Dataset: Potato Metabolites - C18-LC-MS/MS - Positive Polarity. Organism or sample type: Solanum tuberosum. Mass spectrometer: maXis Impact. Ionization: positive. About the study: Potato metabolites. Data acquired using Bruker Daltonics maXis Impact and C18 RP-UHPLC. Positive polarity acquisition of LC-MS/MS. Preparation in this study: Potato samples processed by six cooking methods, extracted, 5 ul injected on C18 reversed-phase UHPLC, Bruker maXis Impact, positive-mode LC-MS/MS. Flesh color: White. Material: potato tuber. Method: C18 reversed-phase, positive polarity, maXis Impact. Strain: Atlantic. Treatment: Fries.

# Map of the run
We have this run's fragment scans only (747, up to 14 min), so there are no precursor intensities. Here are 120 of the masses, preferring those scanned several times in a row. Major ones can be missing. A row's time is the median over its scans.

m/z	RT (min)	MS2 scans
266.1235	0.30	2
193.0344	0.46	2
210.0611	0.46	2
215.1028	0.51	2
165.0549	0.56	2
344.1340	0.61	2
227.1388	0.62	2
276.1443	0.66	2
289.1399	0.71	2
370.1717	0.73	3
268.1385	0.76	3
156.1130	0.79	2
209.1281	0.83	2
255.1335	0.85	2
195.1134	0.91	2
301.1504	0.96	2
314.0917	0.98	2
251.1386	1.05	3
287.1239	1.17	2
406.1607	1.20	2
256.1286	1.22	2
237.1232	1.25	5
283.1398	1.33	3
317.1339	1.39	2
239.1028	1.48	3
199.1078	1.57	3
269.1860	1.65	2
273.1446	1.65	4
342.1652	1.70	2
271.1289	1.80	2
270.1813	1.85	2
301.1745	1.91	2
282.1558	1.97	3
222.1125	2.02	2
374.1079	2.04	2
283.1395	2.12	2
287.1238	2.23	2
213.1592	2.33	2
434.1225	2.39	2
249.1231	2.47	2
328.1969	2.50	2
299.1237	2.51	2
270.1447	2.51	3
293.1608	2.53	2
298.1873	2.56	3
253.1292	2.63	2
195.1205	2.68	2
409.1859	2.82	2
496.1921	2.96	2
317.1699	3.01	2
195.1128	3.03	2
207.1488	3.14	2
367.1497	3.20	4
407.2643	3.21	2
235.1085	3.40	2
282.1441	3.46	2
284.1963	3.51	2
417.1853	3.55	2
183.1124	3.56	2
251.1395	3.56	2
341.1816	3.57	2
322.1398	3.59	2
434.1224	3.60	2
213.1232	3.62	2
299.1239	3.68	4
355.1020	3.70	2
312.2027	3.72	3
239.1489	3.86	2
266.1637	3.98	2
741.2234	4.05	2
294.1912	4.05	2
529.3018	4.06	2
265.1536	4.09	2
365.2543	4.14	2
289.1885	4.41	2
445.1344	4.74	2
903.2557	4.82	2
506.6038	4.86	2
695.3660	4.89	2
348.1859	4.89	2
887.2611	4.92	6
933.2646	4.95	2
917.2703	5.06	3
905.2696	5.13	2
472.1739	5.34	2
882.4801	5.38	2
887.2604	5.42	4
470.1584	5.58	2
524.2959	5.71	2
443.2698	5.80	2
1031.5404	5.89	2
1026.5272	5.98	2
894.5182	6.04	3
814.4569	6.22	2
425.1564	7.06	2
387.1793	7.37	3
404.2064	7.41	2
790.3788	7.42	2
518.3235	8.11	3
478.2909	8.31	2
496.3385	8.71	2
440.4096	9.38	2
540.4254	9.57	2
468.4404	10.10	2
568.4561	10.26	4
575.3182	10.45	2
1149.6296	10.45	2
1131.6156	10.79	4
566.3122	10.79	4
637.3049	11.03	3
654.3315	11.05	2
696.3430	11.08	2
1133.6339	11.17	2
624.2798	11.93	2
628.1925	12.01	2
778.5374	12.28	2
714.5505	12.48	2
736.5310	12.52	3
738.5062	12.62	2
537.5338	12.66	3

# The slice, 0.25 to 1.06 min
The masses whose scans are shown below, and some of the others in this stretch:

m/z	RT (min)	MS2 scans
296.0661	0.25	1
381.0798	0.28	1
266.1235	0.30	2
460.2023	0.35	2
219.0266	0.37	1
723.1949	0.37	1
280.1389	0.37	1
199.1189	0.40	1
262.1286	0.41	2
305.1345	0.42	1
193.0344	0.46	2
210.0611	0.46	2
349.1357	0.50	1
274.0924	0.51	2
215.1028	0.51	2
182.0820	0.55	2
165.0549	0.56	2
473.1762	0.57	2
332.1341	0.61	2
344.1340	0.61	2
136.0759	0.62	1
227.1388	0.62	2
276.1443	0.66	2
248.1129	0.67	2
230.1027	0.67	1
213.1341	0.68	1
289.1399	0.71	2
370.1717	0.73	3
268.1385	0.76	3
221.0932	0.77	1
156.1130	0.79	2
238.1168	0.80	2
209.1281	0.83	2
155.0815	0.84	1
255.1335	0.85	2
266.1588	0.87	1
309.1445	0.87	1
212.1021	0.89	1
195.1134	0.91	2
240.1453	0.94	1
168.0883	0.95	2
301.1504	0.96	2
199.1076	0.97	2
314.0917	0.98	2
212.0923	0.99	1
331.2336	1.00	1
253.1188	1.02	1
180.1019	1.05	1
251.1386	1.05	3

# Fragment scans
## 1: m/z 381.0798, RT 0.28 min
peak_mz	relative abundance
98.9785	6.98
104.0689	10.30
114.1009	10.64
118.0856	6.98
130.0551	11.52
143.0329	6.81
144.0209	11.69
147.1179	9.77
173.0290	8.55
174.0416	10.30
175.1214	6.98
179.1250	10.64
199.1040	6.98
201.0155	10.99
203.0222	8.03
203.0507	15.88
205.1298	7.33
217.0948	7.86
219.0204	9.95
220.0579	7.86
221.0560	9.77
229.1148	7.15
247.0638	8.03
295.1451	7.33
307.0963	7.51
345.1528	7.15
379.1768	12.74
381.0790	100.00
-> Reads as inorganic or metal-containing ion. A better scan would help confirm this. (p = 0.76)

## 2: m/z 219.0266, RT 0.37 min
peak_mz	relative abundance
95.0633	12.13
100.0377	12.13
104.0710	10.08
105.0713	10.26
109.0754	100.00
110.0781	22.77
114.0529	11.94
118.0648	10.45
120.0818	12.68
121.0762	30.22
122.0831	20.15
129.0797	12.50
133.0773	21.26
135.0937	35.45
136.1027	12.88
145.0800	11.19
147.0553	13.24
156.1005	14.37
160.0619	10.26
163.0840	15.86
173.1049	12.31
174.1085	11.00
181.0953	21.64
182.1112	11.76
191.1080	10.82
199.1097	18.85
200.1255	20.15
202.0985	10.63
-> Not annotated.

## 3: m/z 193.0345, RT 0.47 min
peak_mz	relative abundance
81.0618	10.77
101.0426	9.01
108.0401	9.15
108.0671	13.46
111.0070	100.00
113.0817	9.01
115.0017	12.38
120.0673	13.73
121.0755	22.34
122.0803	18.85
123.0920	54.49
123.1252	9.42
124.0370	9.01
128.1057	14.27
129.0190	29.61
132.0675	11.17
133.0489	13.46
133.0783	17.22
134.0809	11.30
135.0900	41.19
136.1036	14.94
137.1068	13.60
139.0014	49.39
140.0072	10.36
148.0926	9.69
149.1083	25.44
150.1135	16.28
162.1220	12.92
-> [M+H]+ of C6H8O7; best candidate, uncertain: Citric acid, O=C(O)CC(O)(CC(=O)O)C(=O)O. Much of the strong signal is not assigned to this ion.

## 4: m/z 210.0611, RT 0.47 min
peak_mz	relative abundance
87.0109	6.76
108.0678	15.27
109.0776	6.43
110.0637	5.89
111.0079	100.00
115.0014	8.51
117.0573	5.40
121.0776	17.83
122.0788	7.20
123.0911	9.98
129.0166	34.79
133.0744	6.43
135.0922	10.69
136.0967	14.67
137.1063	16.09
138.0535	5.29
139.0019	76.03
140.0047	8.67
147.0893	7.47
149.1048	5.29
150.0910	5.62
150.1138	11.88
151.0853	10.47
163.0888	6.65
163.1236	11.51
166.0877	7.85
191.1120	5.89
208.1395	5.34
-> Comes out with scan 3, and together they fit one molecule, C6H8O7, as [M+H]+ there and [M+NH4]+ here. The ion is then C6H12NO7+.
Chance of each structure for C6H8O7 [M+NH4]+: Citric acid, O=C(O)CC(O)(CC(=O)O)C(=O)O (42%); 2-[(3R)-3,5,5-trihydroxy-2-oxooxolan-3-yl]acetic acid, O=C(O)CC1(O)CC(O)(O)OC1=O (5%); something else (53%)
Assigned peaks: 115.0014 C4H3O4+; 111.0079 C5H3O3+

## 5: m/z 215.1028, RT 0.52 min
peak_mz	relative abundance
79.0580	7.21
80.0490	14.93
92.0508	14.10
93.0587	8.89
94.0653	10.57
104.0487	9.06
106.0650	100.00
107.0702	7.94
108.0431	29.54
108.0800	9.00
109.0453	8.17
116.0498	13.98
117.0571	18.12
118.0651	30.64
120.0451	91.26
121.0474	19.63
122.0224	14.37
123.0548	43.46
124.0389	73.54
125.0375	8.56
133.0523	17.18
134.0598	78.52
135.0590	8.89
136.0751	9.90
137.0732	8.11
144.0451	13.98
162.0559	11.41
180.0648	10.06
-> Ion C9H15N2O4+, likely [M+H]+ of C9H14N2O4; structure open. (p = 0.98).
Assigned peaks: 180.0648 C9H10NO3+ loss of H2O + NH3; 162.0559 C9H8NO2+ loss of 2 H2O + NH3; 144.0451 C9H6NO+; 136.0751 C8H10NO+ loss of CH5NO3; 134.0598 C8H8NO+; 133.0523 C8H7NO+•; 124.0389 C6H6NO2+ loss of C3H9NO2; 123.0548 C6H7N2O+ loss of C3H8O3; 122.0224 C6H4NO2+; 120.0451 C7H6NO+; 118.0651 C8H8N+; 117.0571 C8H7N+•; 116.0498 C8H6N+; 108.0800 C7H10N+ loss of C2H5NO4; 106.0650 C7H8N+ loss of C2H7NO4; 104.0487 C7H6N+; 94.0653 C6H8N+ loss of C3H7NO4; 80.0490 C5H6N+ loss of C4H9NO4

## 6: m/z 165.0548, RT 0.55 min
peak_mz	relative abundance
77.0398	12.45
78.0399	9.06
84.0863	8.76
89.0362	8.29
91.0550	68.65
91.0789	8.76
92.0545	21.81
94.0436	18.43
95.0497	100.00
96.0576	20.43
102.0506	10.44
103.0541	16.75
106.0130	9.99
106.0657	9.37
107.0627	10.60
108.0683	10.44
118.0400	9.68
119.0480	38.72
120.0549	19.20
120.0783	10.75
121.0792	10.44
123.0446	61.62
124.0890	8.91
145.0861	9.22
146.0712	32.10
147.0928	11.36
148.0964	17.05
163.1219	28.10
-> Composition C9H9O3+; not identified further. (p = 1.00).
Assigned peaks: 123.0446 C7H7O2+ loss of C2H2O; 119.0480 C8H7O+ loss of CH2O2; 103.0541 C8H7+ loss of CH2O3; 95.0497 C6H7O+ loss of C3H2O2; 91.0550 C7H7+ loss of C2H2O3

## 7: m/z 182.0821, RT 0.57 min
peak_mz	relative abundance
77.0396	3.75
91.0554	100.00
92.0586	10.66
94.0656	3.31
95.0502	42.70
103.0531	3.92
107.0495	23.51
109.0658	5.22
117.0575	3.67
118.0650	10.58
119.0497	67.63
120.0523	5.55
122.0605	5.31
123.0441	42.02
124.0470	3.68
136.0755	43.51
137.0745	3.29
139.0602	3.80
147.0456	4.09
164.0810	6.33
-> [M+H]+ of Tyrosine (C9H11NO3); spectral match. NC(Cc1ccc(O)cc1)C(=O)O.
Assigned peaks: 136.0755 C8H10NO+ tyrosine immonium; 123.0441 C7H7O2+ loss of C2H5NO; 119.0497 C8H7O+ loss of CH5NO2; 109.0658 C7H9O+ (piece *Cc1ccc(O)cc1); 107.0495 C7H7O+ hydroxybenzyl; 95.0502 C6H7O+ (piece *c1ccc(O)cc1); 91.0554 C7H7+ benzyl/tropylium; 77.0396 C6H5+ phenyl

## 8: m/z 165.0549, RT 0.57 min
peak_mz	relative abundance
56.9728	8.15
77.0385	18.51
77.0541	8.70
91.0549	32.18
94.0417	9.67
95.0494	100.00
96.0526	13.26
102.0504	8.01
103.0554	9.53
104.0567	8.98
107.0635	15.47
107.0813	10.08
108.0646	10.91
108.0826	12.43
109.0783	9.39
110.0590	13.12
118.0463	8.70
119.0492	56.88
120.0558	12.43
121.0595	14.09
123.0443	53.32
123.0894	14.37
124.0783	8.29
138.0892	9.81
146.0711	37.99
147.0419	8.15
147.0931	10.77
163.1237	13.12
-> Composition C9H9O3+; not identified further. (p = 1.00).
Assigned peaks: 123.0443 C7H7O2+ loss of C2H2O; 120.0558 C8H8O+•; 119.0492 C8H7O+ loss of CH2O2; 103.0554 C8H7+ loss of CH2O3; 95.0494 C6H7O+ loss of C3H2O2; 91.0549 C7H7+ loss of C2H2O3; 77.0385 C6H5+ loss of C3H4O3

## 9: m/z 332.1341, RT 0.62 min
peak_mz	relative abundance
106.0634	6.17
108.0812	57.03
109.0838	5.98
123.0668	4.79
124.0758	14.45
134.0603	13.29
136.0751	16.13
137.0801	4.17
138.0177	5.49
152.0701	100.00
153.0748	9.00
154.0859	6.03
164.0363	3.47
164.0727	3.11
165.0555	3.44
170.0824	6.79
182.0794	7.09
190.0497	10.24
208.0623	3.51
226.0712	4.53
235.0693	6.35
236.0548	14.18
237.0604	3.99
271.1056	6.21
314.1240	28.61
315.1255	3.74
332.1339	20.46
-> Composition C14H22NO8+; not identified further. (p = 1.00). Class: Pyridines and derivatives.
Assigned peaks: 332.1339 C14H22NO8+ (precursor); 314.1240 C14H20NO7+ loss of H2O; 236.0548 C11H10NO5+; 226.0712 C10H12NO5+ loss of C4H10O3; 170.0824 C8H12NO3+ loss of C6H10O5; 154.0859 C8H12NO2+ loss of C6H10O6; 152.0701 C8H10NO2+ loss of C6H12O6; 138.0177 C6H4NO3+ loss of C8H18O5; 136.0751 C8H10NO+ loss of C6H12O7; 134.0603 C8H8NO+ loss of C6H14O7; 124.0758 C7H10NO+; 108.0812 C7H10N+

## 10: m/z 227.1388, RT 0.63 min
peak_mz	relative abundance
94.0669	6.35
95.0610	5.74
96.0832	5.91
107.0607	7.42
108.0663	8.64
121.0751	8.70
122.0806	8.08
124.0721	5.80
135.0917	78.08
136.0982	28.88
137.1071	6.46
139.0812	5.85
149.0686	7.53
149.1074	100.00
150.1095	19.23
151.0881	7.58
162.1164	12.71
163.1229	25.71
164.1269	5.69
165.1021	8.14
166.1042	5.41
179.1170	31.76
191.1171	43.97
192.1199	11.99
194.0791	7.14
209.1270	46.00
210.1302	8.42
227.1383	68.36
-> Ion C11H19N2O3+, likely [M+H]+ of C11H18N2O3; structure open. (p = 0.98).
Assigned peaks: 227.1383 C11H19N2O3+ (precursor); 209.1270 C11H17N2O2+ loss of H2O; 191.1171 C11H15N2O+ loss of 2 H2O; 179.1170 C10H15N2O+ loss of CH4O2; 165.1021 C9H13N2O+ loss of C2H6O2; 163.1229 C10H15N2+ loss of CH2O2 + H2O; 162.1164 C10H14N2+•; 149.1074 C9H13N2+ loss of C2H6O3; 137.1071 C8H13N2+ loss of C3H6O3; 135.0917 C8H11N2+ loss of C3H8O3; 122.0806 C4H12NO3+ loss of C7H7N; 121.0751 C7H9N2+ loss of C4H10O3; 108.0663 C3H10NO3+ loss of C8H9N; 107.0607 C6H7N2+ loss of C5H12O3; 95.0610 C5H7N2+ loss of C6H12O3

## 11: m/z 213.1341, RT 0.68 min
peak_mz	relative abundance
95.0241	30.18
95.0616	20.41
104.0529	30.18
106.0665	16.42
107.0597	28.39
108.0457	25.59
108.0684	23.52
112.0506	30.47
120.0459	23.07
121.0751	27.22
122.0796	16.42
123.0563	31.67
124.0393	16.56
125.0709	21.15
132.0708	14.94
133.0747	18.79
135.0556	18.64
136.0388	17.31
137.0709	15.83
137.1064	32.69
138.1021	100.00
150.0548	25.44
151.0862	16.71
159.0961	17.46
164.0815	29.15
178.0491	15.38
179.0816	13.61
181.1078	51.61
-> Neutral losses: CH4O to 181.1078, C2H5NO2 to 138.1021. Small ions: 95.0616 C5H7N2+. Ranked ion formulas (unconfirmed): C9H17N4O2+, score 0.23.

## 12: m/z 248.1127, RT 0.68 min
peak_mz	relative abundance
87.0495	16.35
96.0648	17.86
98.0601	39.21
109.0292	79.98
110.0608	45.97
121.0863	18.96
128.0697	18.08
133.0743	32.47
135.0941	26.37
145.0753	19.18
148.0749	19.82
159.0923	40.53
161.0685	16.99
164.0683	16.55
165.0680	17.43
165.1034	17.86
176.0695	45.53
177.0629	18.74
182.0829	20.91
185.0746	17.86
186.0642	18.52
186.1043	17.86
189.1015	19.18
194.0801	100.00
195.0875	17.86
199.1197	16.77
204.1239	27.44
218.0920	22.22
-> Best ion formula, uncertain: C10H18NO6+. A better scan would help confirm this. (p = 0.81).
Assigned peaks: 204.1239 C9H18NO4+ loss of CO2; 195.0875 C7H15O6+ loss of C3H3N; 194.0801 C10H12NO3+ loss of 3 H2O; 176.0695 C10H10NO2+; 148.0749 C9H10NO+; 128.0697 C6H10NO2+ loss of C4H8O4; 121.0863 C5H13O3+ loss of C5H5NO3; 110.0608 C6H8NO+ loss of C4H10O5; 109.0292 C6H5O2+; 98.0601 C5H8NO+ loss of C5H10O5

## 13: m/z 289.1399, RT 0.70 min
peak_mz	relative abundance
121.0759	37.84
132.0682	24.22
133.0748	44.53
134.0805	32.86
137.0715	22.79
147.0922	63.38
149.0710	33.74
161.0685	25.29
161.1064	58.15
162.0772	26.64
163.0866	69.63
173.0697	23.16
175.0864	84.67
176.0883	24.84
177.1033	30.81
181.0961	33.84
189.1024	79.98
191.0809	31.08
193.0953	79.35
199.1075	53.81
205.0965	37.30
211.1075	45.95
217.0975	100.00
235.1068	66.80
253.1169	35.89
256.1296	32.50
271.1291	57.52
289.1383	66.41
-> Ion C12H21N2O6+, likely [M+H]+ of C12H20N2O6; structure open. (p = 0.98).
Chance of each structure for C12H20N2O6 [M+H]+: 4-[6-(2,3,4-trihydroxybutyl)pyrazin-2-yl]butane-1,2,3-triol, OCC(O)C(O)Cc1cncc(CC(O)C(O)CO)n1 (9%); 4-[5-(2,3,4-trihydroxybutyl)pyrazin-2-yl]butane-1,2,3-triol, OCC(O)C(O)Cc1cnc(CC(O)C(O)CO)cn1 (in silico) (6%); something else (85%)
Assigned peaks: 289.1383 C12H21N2O6+ (precursor); 271.1291 C12H19N2O5+ loss of H2O; 253.1169 C12H17N2O4+ loss of 2 H2O; 235.1068 C12H15N2O3+ loss of 3 H2O; 217.0975 C12H13N2O2+; 211.1075 C10H15N2O3+ loss of C2H6O3; 205.0965 C11H13N2O2+; 199.1075 C9H15N2O3+ loss of C3H6O3; 191.0809 C10H11N2O2+; 189.1024 C11H13N2O+; 181.0961 C9H13N2O2+ loss of C3H8O4; 177.1033 C10H13N2O+; 175.0864 C10H11N2O+; 173.0697 C10H9N2O+; 163.0866 C9H11N2O+; 162.0772 C6H12NO4+ loss of C6H9NO2; 161.1064 C10H13N2+; 149.0710 C8H9N2O+; 147.0922 C9H11N2+; 137.0715 C7H9N2O+ loss of C5H12O5; 134.0805 C5H12NO3+ loss of C7H9NO3; 133.0748 C8H9N2+; 132.0682 C8H8N2+•; 121.0759 C7H9N2+ loss of C5H12O6

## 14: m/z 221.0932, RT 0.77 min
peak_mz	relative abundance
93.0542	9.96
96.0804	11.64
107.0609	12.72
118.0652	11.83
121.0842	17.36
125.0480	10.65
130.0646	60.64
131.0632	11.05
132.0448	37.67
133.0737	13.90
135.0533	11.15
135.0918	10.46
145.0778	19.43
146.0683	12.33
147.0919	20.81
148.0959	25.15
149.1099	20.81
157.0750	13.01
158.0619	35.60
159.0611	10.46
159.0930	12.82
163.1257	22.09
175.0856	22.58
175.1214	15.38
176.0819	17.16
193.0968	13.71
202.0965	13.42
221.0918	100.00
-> Best ion formula, uncertain: C11H13N2O3+. A better scan would help confirm this.

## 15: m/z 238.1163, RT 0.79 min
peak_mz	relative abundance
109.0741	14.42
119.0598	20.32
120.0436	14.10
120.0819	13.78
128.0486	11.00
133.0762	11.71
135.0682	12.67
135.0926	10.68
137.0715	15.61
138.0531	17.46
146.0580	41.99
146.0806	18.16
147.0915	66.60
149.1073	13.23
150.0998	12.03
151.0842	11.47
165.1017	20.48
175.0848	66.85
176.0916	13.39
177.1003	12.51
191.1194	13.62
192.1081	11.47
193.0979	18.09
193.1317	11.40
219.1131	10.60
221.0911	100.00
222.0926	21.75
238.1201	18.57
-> Neutral losses: NH3 to 221.0911, C5H7NO3 to 109.0741. Ranked ion formulas (unconfirmed): C9H17N3NaO3+, score 0.56. Top candidate: [M+Na]+ of C9H17N3O3. Under C9H17N3NaO3+: fragments: 221.0911 C9H14N2NaO3+, 177.1003 C8H14N2NaO+, 175.0848 C8H12N2NaO+, 165.1017 C9H13N2O+, 151.0842 C6H12N2NaO+, 150.0998 C6H13N3Na+, 149.1073 C9H13N2+, 147.0915 C9H11N2+, 146.0806 C6H12NO3+, 146.0580 C7H9NNaO+, 138.0531 C5H9NNaO2+, 137.0715 C7H9N2O+, 135.0926 C8H11N2+, 133.0762 C8H9N2+, 128.0486 C9H6N+, 120.0819 C8H10N+, 120.0436 C7H6NO+, 119.0598 C7H7N2+, 109.0741 C4H10N2Na+.

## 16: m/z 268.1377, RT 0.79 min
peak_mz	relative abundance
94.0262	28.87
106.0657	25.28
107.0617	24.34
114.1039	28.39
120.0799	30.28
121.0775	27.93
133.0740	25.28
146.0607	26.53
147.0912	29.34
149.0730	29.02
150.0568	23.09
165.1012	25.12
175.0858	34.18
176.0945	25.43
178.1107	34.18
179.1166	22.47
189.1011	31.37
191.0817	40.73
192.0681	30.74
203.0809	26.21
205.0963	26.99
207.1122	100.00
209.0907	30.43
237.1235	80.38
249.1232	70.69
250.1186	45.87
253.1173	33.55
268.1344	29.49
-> Small ions: 106.0657 C7H8N+.

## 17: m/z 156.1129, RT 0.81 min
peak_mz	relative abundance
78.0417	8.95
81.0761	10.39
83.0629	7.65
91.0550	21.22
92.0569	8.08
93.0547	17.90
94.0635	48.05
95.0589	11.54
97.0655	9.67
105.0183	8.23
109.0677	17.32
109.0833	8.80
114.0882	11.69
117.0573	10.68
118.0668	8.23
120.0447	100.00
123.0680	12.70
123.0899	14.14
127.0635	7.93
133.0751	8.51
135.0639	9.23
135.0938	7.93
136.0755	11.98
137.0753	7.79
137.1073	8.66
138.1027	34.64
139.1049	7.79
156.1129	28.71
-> Best ion formula, uncertain: C7H14N3O+. A better scan would help confirm this. Much of the strong signal is not assigned to this ion.

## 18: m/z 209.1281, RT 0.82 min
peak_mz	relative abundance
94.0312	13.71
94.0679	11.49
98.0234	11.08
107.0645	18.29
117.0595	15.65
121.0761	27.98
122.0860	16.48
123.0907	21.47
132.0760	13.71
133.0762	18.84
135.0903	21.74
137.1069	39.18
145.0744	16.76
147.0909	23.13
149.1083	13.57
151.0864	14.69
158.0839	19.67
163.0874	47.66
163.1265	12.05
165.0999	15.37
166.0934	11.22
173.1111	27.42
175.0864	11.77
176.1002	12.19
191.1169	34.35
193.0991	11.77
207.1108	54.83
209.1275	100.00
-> Composition C11H17N2O2+; not identified further.

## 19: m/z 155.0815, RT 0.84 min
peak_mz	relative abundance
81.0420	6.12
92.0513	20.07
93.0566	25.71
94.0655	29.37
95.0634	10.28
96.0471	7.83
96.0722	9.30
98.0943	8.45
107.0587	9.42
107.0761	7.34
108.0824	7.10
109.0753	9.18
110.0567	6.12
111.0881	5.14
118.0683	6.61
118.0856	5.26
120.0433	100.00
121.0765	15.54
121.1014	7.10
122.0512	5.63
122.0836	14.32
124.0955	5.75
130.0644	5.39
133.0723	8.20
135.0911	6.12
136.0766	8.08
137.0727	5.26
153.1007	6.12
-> Composition C7H11N2O2+; not identified further. A better scan would help confirm this. (p = 0.97).
Assigned peaks: 120.0433 C7H6NO+ loss of H2O + NH3; 109.0753 C6H9N2+ loss of CH2O2; 94.0655 C6H8N+ loss of CH3NO2; 93.0566 C6H7N+•

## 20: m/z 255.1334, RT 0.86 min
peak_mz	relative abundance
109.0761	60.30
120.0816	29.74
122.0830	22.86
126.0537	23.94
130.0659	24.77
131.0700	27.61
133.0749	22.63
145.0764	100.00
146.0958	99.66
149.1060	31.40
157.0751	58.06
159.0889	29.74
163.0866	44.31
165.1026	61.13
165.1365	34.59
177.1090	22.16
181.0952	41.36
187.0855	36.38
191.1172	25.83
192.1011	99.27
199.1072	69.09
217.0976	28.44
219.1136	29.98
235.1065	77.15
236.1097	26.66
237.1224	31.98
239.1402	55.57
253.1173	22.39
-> Ion C12H19N2O4+, likely [M+H]+ of C12H18N2O4; structure open. (p = 0.81).
Assigned peaks: 237.1224 C12H17N2O3+ loss of H2O; 219.1136 C12H15N2O2+ loss of 2 H2O; 199.1072 C9H15N2O3+ loss of C3H4O; 192.1011 C11H14NO2+ loss of CH5NO2; 191.1172 C11H15N2O+ loss of CH2O2 + H2O; 187.0855 C11H11N2O+; 165.1026 C9H13N2O+ loss of C3H6O3; 163.0866 C9H11N2O+ loss of C3H8O3; 157.0751 C10H9N2+; 146.0958 C10H12N+ loss of C2H7NO4; 145.0764 C9H9N2+; 133.0749 C8H9N2+ loss of C4H10O4; 131.0700 C6H11O3+ loss of C6H8N2O; 130.0659 C9H8N+; 126.0537 C6H8NO2+ loss of C6H11NO2; 122.0830 C7H10N2+•; 120.0816 C8H10N+ loss of C4H9NO4; 109.0761 C6H9N2+ loss of C6H10O4

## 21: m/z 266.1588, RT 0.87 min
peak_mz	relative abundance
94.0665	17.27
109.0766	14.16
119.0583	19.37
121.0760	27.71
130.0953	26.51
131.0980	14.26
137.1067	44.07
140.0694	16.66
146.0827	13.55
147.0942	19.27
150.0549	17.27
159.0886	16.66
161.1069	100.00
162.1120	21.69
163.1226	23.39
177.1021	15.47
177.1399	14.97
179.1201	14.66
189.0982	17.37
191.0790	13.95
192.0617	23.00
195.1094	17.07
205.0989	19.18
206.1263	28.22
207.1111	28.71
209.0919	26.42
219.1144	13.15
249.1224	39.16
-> Small ions: 163.1226 C10H15N2+, 161.1069 C10H13N2+, 109.0766 C6H9N2+.

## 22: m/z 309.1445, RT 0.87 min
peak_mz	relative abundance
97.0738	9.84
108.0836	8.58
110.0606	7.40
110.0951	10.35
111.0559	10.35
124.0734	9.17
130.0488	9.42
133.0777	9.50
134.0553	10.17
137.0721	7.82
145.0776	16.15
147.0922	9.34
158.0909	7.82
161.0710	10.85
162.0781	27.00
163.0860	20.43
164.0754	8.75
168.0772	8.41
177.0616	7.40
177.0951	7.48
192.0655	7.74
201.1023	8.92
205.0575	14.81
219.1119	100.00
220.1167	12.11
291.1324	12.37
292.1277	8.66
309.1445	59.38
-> Ion C15H21N2O5+, likely [M+H]+ of C15H20N2O5; structure open. (p = 0.81).
Assigned peaks: 309.1445 C15H21N2O5+ (precursor); 291.1324 C15H19N2O4+ loss of H2O; 219.1119 C12H15N2O2+ loss of C3H6O3; 201.1023 C12H13N2O+ loss of C3H8O4; 192.0655 C10H10NO3+ loss of C5H11NO2; 163.0860 C9H11N2O+ loss of C6H10O4; 162.0781 C9H10N2O+•; 161.0710 C9H9N2O+ loss of C6H12O4; 147.0922 C9H11N2+ loss of C6H10O5; 137.0721 C7H9N2O+ loss of C8H12O4; 130.0488 C5H8NO3+ loss of C10H13NO2; 111.0559 C5H7N2O+ loss of C10H14O4; 110.0606 C6H8NO+ loss of C9H13NO4

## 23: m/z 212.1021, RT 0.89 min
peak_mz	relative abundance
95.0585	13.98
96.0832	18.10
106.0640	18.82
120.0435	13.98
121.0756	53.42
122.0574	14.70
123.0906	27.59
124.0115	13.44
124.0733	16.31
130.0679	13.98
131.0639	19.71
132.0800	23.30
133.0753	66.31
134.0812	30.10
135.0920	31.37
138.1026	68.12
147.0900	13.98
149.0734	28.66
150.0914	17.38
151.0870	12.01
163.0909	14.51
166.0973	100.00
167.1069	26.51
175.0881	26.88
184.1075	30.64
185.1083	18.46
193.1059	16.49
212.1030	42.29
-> Best ion formula, uncertain: C9H14N3O3+. (p = 0.61).
Assigned peaks: 212.1030 C9H14N3O3+ (precursor); 184.1075 C8H14N3O2+ loss of CO; 166.0973 C8H12N3O+ loss of CH2O2; 151.0870 C8H11N2O+ loss of CH3NO2; 138.1026 C7H12N3+ loss of C2H2O3; 135.0920 C8H11N2+ loss of CH3NO3; 133.0753 C8H9N2+ loss of CH5NO3; 123.0906 C7H11N2+ loss of C2H3NO3; 121.0756 C7H9N2+ loss of C2H5NO3; 120.0435 C7H6NO+ loss of C2H8N2O2; 106.0640 C7H8N+ loss of C2H6N2O3

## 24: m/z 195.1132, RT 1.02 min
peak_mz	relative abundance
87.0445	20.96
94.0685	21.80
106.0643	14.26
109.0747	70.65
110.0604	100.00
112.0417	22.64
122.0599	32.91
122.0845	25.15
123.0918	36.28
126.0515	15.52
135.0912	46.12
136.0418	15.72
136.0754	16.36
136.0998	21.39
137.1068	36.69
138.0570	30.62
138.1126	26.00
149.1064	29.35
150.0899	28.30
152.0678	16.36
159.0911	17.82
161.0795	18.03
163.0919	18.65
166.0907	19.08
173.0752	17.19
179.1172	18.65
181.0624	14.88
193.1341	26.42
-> Ion C10H15N2O2+, likely [M+H]+ of C10H14N2O2; structure open.

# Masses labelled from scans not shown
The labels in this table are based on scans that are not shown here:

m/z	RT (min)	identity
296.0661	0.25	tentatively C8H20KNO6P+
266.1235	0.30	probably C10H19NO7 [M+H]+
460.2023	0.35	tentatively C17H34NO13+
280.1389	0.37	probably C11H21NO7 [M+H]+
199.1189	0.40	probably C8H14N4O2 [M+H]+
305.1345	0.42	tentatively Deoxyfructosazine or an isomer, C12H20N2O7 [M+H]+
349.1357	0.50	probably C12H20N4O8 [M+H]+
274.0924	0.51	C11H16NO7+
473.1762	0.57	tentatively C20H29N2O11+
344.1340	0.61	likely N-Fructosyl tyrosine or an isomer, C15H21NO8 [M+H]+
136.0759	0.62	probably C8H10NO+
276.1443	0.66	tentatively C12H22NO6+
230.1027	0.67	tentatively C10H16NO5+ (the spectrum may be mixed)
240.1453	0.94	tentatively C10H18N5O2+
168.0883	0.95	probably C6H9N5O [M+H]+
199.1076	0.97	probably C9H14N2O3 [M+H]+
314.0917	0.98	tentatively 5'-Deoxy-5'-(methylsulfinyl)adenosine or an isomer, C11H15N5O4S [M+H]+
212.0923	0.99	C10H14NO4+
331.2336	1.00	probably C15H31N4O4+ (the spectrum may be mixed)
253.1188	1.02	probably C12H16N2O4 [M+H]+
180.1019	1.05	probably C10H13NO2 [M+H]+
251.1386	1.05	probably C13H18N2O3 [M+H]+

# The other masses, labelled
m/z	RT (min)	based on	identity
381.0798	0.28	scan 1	probably an inorganic or metal-containing ion
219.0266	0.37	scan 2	unassigned
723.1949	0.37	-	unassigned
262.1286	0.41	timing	probably [M+H-H2O]+ of the molecule that gives 280.1389 (C11H21NO7)
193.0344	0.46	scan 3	tentatively Citric acid, C6H8O7 [M+H]+ (the spectrum may be mixed)
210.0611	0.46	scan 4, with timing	probably [M+NH4]+ of the molecule that gives 193.0344 (tentatively Citric acid)
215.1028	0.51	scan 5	probably C9H14N2O4 [M+H]+
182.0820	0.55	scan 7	putatively Tyrosine, C9H11NO3 [M+H]+
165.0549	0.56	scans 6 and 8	C9H9O3+
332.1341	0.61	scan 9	C14H22NO8+
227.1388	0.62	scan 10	probably C11H18N2O3 [M+H]+
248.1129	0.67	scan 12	tentatively C10H18NO6+
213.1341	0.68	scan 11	unassigned
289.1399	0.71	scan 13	probably C12H20N2O6 [M+H]+
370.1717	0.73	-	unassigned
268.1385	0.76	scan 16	unassigned
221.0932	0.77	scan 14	tentatively C11H13N2O3+
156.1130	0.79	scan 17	tentatively C7H14N3O+ (the spectrum may be mixed)
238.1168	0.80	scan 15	unassigned
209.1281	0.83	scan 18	probably C11H17N2O2+
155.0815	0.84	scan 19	probably C7H11N2O2+
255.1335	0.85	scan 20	probably C12H18N2O4 [M+H]+
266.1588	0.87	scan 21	unassigned
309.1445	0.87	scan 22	probably C15H20N2O5 [M+H]+
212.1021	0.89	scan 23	tentatively C9H14N3O3+
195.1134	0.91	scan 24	probably C10H14N2O2 [M+H]+
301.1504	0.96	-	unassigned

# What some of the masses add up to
- At 0.37 min, 2 masses probably come from one molecule, C11H21NO7: 280.1389 [M+H]+ and 262.1286 [M+H-H2O]+.
- At 0.46 min, 2 masses probably come from one molecule, tentatively Citric acid (C6H8O7): 193.0344 [M+H]+ and 210.0611 [M+NH4]+.